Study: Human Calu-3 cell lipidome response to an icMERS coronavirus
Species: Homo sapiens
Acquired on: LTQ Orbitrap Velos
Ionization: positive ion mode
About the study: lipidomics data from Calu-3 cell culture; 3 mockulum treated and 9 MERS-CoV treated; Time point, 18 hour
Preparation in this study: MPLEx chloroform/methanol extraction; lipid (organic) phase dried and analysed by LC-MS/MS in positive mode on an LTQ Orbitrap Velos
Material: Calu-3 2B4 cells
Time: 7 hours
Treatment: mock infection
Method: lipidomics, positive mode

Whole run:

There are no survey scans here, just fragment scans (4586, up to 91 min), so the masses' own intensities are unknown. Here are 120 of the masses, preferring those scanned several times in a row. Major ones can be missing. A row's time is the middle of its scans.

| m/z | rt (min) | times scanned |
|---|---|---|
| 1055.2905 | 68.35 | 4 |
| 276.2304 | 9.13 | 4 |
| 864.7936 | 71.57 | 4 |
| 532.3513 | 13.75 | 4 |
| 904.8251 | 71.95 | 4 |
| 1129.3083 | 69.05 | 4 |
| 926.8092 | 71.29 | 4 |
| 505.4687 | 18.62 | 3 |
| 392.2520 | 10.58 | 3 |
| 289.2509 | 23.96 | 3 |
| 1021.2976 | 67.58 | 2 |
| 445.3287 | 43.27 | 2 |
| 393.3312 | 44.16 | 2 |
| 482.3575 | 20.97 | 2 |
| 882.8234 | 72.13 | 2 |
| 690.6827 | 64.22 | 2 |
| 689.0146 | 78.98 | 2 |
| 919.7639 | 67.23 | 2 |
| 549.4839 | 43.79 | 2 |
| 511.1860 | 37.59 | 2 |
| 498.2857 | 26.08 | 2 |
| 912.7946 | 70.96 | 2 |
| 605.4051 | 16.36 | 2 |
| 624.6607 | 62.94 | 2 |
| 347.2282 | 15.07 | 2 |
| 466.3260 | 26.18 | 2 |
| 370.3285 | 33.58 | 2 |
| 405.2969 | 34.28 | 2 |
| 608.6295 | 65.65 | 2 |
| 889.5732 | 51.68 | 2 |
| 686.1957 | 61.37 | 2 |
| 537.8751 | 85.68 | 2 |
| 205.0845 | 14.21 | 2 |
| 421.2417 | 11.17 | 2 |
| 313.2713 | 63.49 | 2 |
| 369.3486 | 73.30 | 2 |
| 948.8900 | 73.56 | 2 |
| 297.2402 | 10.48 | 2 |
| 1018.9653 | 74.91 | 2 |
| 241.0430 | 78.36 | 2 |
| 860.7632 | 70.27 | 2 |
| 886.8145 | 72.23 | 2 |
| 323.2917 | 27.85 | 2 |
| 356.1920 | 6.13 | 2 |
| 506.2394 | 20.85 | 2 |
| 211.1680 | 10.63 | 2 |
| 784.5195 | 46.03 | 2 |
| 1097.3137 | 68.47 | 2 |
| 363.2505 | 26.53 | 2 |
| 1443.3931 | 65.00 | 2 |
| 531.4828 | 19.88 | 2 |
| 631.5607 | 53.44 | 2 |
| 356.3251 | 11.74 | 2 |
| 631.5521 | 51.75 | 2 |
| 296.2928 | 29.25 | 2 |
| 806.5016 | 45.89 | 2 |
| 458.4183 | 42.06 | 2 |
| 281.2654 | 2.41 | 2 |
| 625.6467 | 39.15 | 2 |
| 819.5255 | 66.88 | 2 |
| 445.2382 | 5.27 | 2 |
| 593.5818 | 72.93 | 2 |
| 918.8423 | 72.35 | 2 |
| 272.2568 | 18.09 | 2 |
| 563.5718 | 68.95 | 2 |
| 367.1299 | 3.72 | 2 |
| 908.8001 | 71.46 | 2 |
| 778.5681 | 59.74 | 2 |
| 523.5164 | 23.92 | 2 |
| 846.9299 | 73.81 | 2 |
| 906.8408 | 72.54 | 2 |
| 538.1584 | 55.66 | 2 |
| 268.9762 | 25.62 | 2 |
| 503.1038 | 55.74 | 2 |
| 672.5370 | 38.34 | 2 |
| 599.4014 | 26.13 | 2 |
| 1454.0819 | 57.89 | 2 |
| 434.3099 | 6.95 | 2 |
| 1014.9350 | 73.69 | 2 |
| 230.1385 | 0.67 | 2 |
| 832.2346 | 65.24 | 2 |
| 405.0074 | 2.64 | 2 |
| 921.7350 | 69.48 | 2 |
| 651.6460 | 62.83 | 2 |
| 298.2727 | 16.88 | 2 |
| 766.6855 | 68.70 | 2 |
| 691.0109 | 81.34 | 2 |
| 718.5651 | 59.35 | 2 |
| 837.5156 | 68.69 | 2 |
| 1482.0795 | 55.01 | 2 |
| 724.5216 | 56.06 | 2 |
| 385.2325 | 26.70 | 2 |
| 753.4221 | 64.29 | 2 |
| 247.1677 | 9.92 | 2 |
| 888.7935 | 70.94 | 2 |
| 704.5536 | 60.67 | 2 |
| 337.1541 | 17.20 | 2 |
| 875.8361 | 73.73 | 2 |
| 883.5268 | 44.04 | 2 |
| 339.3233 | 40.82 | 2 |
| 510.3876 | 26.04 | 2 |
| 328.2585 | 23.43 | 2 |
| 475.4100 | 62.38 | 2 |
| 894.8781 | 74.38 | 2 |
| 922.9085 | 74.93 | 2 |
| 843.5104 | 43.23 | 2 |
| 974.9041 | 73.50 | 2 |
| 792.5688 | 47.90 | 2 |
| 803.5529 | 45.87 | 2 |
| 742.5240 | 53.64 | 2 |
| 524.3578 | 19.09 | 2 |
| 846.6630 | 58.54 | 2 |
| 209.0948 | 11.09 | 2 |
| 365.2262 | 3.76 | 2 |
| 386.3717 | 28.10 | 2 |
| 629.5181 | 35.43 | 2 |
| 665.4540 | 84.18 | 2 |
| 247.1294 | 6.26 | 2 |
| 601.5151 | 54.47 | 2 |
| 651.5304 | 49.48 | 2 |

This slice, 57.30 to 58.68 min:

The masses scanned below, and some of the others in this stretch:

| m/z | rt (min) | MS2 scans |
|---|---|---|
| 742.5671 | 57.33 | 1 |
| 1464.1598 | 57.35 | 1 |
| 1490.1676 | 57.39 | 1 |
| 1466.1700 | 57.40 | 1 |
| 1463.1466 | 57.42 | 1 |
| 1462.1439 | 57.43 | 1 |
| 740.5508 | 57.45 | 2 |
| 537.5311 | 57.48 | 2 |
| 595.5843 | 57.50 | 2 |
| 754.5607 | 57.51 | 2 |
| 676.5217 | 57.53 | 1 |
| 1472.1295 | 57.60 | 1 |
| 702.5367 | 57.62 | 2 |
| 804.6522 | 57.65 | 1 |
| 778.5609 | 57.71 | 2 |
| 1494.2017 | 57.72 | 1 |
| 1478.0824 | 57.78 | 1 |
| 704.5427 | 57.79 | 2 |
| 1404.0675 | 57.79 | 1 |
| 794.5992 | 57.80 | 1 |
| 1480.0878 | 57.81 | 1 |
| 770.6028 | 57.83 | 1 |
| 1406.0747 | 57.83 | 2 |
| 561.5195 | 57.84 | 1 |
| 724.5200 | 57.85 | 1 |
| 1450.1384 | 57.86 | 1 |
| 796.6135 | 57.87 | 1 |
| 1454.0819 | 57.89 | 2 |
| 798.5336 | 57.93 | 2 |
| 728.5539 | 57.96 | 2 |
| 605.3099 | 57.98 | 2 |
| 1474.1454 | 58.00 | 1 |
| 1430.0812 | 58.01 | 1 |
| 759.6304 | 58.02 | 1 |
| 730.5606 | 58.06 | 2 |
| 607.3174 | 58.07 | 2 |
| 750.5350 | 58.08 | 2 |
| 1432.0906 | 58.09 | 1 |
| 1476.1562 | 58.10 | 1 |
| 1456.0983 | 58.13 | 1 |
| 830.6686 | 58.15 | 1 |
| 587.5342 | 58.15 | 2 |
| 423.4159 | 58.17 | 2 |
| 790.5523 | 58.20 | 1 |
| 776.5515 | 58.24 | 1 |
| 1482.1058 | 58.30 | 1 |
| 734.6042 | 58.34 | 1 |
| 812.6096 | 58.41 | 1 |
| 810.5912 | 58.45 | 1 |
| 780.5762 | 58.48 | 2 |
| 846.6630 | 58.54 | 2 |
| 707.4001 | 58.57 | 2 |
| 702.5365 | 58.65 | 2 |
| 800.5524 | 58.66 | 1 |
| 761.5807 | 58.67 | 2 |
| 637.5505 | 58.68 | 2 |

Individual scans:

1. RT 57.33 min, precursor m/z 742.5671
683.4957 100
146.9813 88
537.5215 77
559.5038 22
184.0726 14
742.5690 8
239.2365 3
Best ion formula, uncertain: C40H82NNaO7P+.
Peak assignments: 742.5690: C40H82NNaO7P+ (precursor); 683.4957: C37H73NaO7P+ (C3H9N lost); 559.5038: C35H68NaO3+ (C5H14NO4P lost); 537.5215: C35H69O3+; 146.9813: C2H5NaO4P+

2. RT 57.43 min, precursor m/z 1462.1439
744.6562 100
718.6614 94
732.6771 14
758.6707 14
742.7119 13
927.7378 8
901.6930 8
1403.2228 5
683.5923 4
Best ion formula, uncertain: C80H164N2NaO14P2+. This ion alone may not settle the call. Some main peaks are unassigned, so the spectrum may be mixed.

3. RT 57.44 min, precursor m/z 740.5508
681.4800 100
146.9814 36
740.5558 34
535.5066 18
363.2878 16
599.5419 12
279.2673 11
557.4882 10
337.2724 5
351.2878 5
Ion C40H80NNaO7P+, likely [M+Na]+ of C40H80NO7P; structure open.
Peak assignments: 740.5558: C40H80NNaO7P+ (precursor); 681.4800: C37H71NaO7P+ (C3H9N lost); 557.4882: C35H66NaO3+ (C5H14NO4P lost); 535.5066: C35H67O3+; 363.2878: C23H39O3+; 351.2878: C22H39O3+; 337.2724: C21H37O3+; 279.2673: C19H35O+; 146.9814: C2H5NaO4P+

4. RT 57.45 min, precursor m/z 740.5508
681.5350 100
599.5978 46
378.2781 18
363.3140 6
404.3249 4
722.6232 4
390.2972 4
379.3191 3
The ion is C40H80NNaO7P+. This scan alone may not settle the call. Some main peaks are unassigned, so the spectrum may be mixed.

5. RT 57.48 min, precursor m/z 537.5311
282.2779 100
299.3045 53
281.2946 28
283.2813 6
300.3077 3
[M+H]+ of C34H68N2O2; a weak lead is N-[2-(hexadecanoylamino)ethyl]hexadecanamide, CCCCCCCCCCCCCCCC(=O)NCCNC(=O)CCCCCCCCCCCCCCC or something close to it.
Peak assignments: 299.3045: C18H39N2O+; 282.2779: C18H36NO+; 281.2946: C18H37N2+

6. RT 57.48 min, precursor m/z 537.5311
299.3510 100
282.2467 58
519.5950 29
Best ion formula, uncertain: C34H69N2O2+. This scan alone may not settle the call. Some main peaks are unassigned, so the spectrum may be mixed.

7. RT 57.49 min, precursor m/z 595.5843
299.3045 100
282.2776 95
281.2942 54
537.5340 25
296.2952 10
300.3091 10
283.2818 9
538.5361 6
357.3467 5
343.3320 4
Ranked ion formulas (unconfirmed): C36H75N4O2+, score 0.31. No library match.

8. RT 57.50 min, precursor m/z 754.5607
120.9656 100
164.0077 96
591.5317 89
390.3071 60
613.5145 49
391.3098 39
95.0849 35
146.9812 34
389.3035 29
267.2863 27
By mass alone: 95.0849 C7H11+. Formula: undetermined. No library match.

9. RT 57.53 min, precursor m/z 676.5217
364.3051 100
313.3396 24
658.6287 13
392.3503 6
The ion is C37H75NO7P+. This scan alone may not settle the call.

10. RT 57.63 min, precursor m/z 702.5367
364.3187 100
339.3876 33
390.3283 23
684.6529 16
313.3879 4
Ion C39H77NO7P+, likely [M+H]+ of C39H76NO7P; structure open. This scan alone may not settle the call.
Peak assignments: 364.3187: C23H42NO2+

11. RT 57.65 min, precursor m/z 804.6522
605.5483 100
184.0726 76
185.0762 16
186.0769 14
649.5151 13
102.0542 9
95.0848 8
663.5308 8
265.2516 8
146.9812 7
By mass alone: 102.0542 C4H8NO2+, 95.0848 C7H11+. Formula: undetermined. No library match.

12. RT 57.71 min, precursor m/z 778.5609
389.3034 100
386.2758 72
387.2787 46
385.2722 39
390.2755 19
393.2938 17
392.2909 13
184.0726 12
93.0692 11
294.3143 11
By mass alone: 93.0692 C7H9+. Formula: undetermined. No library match.

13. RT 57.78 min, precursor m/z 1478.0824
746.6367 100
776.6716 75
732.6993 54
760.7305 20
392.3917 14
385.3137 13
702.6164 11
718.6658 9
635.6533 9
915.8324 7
Best ion formula, uncertain: C82H156N2NaO14P2+. This ion alone may not settle the call. Some main peaks are unassigned, so the spectrum may be mixed.

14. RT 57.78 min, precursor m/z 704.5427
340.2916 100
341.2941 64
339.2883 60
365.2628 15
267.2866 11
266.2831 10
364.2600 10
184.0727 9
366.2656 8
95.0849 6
By mass alone: 95.0849 C7H11+. Formula: undetermined. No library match.

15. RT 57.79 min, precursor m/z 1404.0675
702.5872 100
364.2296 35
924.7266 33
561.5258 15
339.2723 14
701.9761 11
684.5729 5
Best ion formula, uncertain: C78H153N2O14P2+. This ion alone may not settle the call. Some main peaks are unassigned, so the spectrum may be mixed.

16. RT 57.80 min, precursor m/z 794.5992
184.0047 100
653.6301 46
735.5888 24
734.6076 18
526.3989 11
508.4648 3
Best ion formula, uncertain: C46H85NO7P+. This scan alone may not settle the call.

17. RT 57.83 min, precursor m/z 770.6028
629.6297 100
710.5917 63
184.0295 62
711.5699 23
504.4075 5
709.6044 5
Best ion formula, uncertain: C44H85NO7P+. This scan alone may not settle the call.

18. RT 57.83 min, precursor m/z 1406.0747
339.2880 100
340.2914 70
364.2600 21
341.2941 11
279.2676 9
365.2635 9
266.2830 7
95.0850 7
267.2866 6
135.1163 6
By mass alone: 135.1163 C10H15+, 95.0850 C7H11+. Formula: undetermined. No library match.

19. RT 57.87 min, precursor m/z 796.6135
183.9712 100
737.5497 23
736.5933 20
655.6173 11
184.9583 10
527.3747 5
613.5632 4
Best ion formula, uncertain: C46H87NO7P+. Some main peaks are unassigned, so the spectrum may be mixed.

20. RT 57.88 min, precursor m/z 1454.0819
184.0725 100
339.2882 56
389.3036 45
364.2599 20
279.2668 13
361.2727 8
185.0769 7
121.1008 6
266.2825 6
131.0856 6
By mass alone: 131.0856 C10H11+, 121.1008 C9H13+. Formula: undetermined. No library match.

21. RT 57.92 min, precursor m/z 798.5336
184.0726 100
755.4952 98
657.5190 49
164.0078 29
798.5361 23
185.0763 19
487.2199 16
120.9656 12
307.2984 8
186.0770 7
The ion is C45H78NNaO7P+.
Peak assignments: 798.5361: C45H78NNaO7P+ (precursor); 755.4952: C43H73NaO7P+ (C2H5N lost); 657.5190: C43H70NaO3+ (C2H8NO4P lost); 487.2199: C25H37NaO6P+; 307.2984: C21H39O+; 164.0078: C2H8NNaO4P+

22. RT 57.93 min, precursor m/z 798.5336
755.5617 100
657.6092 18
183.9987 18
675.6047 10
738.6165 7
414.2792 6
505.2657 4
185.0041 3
The ion is C45H78NNaO7P+. This scan alone may not settle the call.

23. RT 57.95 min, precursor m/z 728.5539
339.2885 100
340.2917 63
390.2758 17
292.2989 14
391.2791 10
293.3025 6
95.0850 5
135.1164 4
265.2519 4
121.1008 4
Ion C41H79NO7P+, likely [M+H]+ of C41H78NO7P; structure open. Likely class: Glycerophospholipids.
Peak assignments: 390.2758: C20H41NO4P+; 339.2885: C21H39O3+; 292.2989: C20H38N+; 265.2519: C18H33O+; 135.1164: C10H15+; 95.0850: C7H11+

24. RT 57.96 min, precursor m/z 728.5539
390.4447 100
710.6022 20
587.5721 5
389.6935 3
Best ion formula, uncertain: C41H79NO7P+. Some main peaks are unassigned, so the spectrum may be mixed.

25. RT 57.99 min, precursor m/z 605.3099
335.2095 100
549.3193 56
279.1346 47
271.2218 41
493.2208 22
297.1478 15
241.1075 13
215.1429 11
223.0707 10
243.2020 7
The ion is C33H51O6P2+. This scan alone may not settle the call.

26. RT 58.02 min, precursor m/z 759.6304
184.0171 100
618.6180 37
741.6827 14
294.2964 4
Best ion formula, uncertain: C43H88N2O6P+. This scan alone may not settle the call.

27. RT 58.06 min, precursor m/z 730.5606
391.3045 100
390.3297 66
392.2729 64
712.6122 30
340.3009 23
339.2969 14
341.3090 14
Best ion formula, uncertain: C41H79NO7P+. The selected precursor is its M+2 isotope peak.

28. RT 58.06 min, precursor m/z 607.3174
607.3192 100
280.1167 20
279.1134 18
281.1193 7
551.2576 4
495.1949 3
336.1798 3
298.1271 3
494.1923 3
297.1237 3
Best ion formula, uncertain: C33H51O6P2+. The selected precursor is its M+2 isotope peak.

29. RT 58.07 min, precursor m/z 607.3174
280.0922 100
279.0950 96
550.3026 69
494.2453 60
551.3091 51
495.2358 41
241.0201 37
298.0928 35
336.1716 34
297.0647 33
Best ion formula, uncertain: C33H51O6P2+. The selected precursor is its M+2 isotope peak.

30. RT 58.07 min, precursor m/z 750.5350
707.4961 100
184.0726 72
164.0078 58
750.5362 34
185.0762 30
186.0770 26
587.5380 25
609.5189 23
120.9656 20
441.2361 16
The ion is C41H78NNaO7P+. This scan alone may not settle the call.
Peak assignments: 750.5362: C41H78NNaO7P+ (precursor); 707.4961: C39H73NaO7P+ (C2H5N lost); 609.5189: C39H70NaO3+ (C2H8NO4P lost); 587.5380: C39H71O3+ (C2H7NNaO4P lost); 441.2361: C21H39NaO6P+; 164.0078: C2H8NNaO4P+

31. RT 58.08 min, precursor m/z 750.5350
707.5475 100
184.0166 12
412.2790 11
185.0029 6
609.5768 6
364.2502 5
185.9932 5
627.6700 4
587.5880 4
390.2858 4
The ion is C41H78NNaO7P+. This scan alone may not settle the call. Some main peaks are unassigned, so the spectrum may be mixed.

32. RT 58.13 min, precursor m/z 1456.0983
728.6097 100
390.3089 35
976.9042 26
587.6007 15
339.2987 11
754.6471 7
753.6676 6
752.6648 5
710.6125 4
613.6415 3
Best ion formula, uncertain: C82H157N2O14P2+. This ion alone may not settle the call. Some main peaks are unassigned, so the spectrum may be mixed.

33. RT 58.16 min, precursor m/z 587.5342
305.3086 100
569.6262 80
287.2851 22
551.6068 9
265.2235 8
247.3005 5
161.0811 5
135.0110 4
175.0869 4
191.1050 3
Best ion formula, uncertain: C39H71O3+. This scan alone may not settle the call. Some main peaks are unassigned, so the spectrum may be mixed.

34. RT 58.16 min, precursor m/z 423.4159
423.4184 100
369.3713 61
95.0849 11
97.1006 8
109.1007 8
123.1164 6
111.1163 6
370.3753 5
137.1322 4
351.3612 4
Ranked ion formulas (unconfirmed): C28H55O2+, score 0.82. If right, neutral C28H54O2, [M+H]+. Under C28H55O2+: assigned product ions: 369.3713 C24H49O2+, 351.3612 C24H47O+, 137.1322 C10H17+, 123.1164 C9H15+, 111.1163 C8H15+, 109.1007 C8H13+, 97.1006 C7H13+, 95.0849 C7H11+. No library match.

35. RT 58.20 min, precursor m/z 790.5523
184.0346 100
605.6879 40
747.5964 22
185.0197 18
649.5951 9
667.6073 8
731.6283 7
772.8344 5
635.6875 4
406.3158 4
Best ion formula, uncertain: C42H81NO10P+.

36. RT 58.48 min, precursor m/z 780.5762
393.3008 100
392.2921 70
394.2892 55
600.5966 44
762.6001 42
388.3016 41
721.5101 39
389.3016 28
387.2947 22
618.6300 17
Best ion formula, uncertain: C45H81NO7P+. The selected precursor is its M+2 isotope peak.

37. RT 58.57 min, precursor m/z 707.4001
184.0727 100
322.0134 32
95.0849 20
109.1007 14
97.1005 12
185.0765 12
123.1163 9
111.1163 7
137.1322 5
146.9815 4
By mass alone: 123.1163 C9H15+, 111.1163 C8H15+, 109.1007 C8H13+, 97.1005 C7H13+, 95.0849 C7H11+. Ranked ion formulas (unconfirmed): C44H55N2O6+, score 0.16. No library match.

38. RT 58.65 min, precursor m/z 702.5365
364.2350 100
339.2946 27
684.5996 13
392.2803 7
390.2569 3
Best ion formula, uncertain: C39H77NO7P+. This scan alone may not settle the call.

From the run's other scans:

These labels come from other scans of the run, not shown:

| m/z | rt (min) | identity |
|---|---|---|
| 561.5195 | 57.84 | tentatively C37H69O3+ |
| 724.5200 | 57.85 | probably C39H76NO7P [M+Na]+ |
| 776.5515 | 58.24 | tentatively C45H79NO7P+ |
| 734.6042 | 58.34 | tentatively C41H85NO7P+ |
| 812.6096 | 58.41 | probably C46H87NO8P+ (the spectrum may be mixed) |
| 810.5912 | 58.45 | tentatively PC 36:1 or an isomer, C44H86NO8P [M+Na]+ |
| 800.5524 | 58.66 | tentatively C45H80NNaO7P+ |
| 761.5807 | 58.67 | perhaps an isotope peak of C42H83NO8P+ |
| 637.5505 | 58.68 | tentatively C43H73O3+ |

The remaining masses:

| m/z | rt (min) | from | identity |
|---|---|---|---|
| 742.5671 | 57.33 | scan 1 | tentatively C40H82NNaO7P+ |
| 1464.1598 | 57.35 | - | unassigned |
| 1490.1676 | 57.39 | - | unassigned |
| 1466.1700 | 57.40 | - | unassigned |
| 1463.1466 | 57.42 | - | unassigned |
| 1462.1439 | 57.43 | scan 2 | tentatively C80H164N2NaO14P2+ (the spectrum may be mixed) |
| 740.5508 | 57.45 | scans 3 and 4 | probably C40H80NO7P [M+Na]+ |
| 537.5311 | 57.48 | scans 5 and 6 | tentatively N-[2-(hexadecanoylamino)ethyl]hexadecanamide or an isomer, C34H68N2O2 [M+H]+, usually a lab contaminant |
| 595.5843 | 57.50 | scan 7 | unassigned |
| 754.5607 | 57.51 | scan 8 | unassigned |
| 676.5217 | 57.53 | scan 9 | probably C37H75NO7P+ |
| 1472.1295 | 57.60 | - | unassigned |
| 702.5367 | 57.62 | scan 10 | probably C39H76NO7P [M+H]+ |
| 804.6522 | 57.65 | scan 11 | unassigned |
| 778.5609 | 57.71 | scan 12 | unassigned |
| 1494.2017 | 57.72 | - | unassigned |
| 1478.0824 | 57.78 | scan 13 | tentatively C82H156N2NaO14P2+ (the spectrum may be mixed) |
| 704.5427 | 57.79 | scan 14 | unassigned |
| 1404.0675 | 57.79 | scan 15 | tentatively C78H153N2O14P2+ (the spectrum may be mixed) |
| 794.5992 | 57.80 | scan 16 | tentatively C46H85NO7P+ |
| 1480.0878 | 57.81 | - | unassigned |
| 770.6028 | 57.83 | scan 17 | tentatively C44H85NO7P+ |
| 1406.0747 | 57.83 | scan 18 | unassigned |
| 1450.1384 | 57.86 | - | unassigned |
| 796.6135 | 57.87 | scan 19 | tentatively C46H87NO7P+ (the spectrum may be mixed) |
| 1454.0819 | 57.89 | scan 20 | unassigned |
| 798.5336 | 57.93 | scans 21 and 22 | C45H78NNaO7P+ |
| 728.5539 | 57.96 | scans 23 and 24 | probably C41H78NO7P [M+H]+ |
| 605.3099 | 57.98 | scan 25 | probably C33H51O6P2+ |
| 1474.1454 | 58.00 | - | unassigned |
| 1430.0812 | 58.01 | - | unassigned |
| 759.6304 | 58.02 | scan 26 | tentatively C43H88N2O6P+ |
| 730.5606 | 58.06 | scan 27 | perhaps an isotope peak of C41H79NO7P+ |
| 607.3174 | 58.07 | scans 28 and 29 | perhaps an isotope peak of C33H51O6P2+ |
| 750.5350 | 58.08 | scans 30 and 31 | probably C41H78NNaO7P+ |
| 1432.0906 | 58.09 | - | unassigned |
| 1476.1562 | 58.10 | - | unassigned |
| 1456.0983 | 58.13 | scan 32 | tentatively C82H157N2O14P2+ (the spectrum may be mixed) |
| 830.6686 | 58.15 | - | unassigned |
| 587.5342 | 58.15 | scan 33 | tentatively C39H71O3+ (the spectrum may be mixed) |
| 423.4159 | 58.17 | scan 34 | unassigned |
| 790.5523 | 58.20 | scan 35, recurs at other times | tentatively C42H81NO10P+ (perhaps background, or a peak's tail) |
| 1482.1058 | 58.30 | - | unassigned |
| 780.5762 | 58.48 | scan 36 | perhaps an isotope peak of C45H81NO7P+ |
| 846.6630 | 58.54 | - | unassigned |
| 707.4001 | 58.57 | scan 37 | unassigned |
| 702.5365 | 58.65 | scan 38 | tentatively C39H77NO7P+ |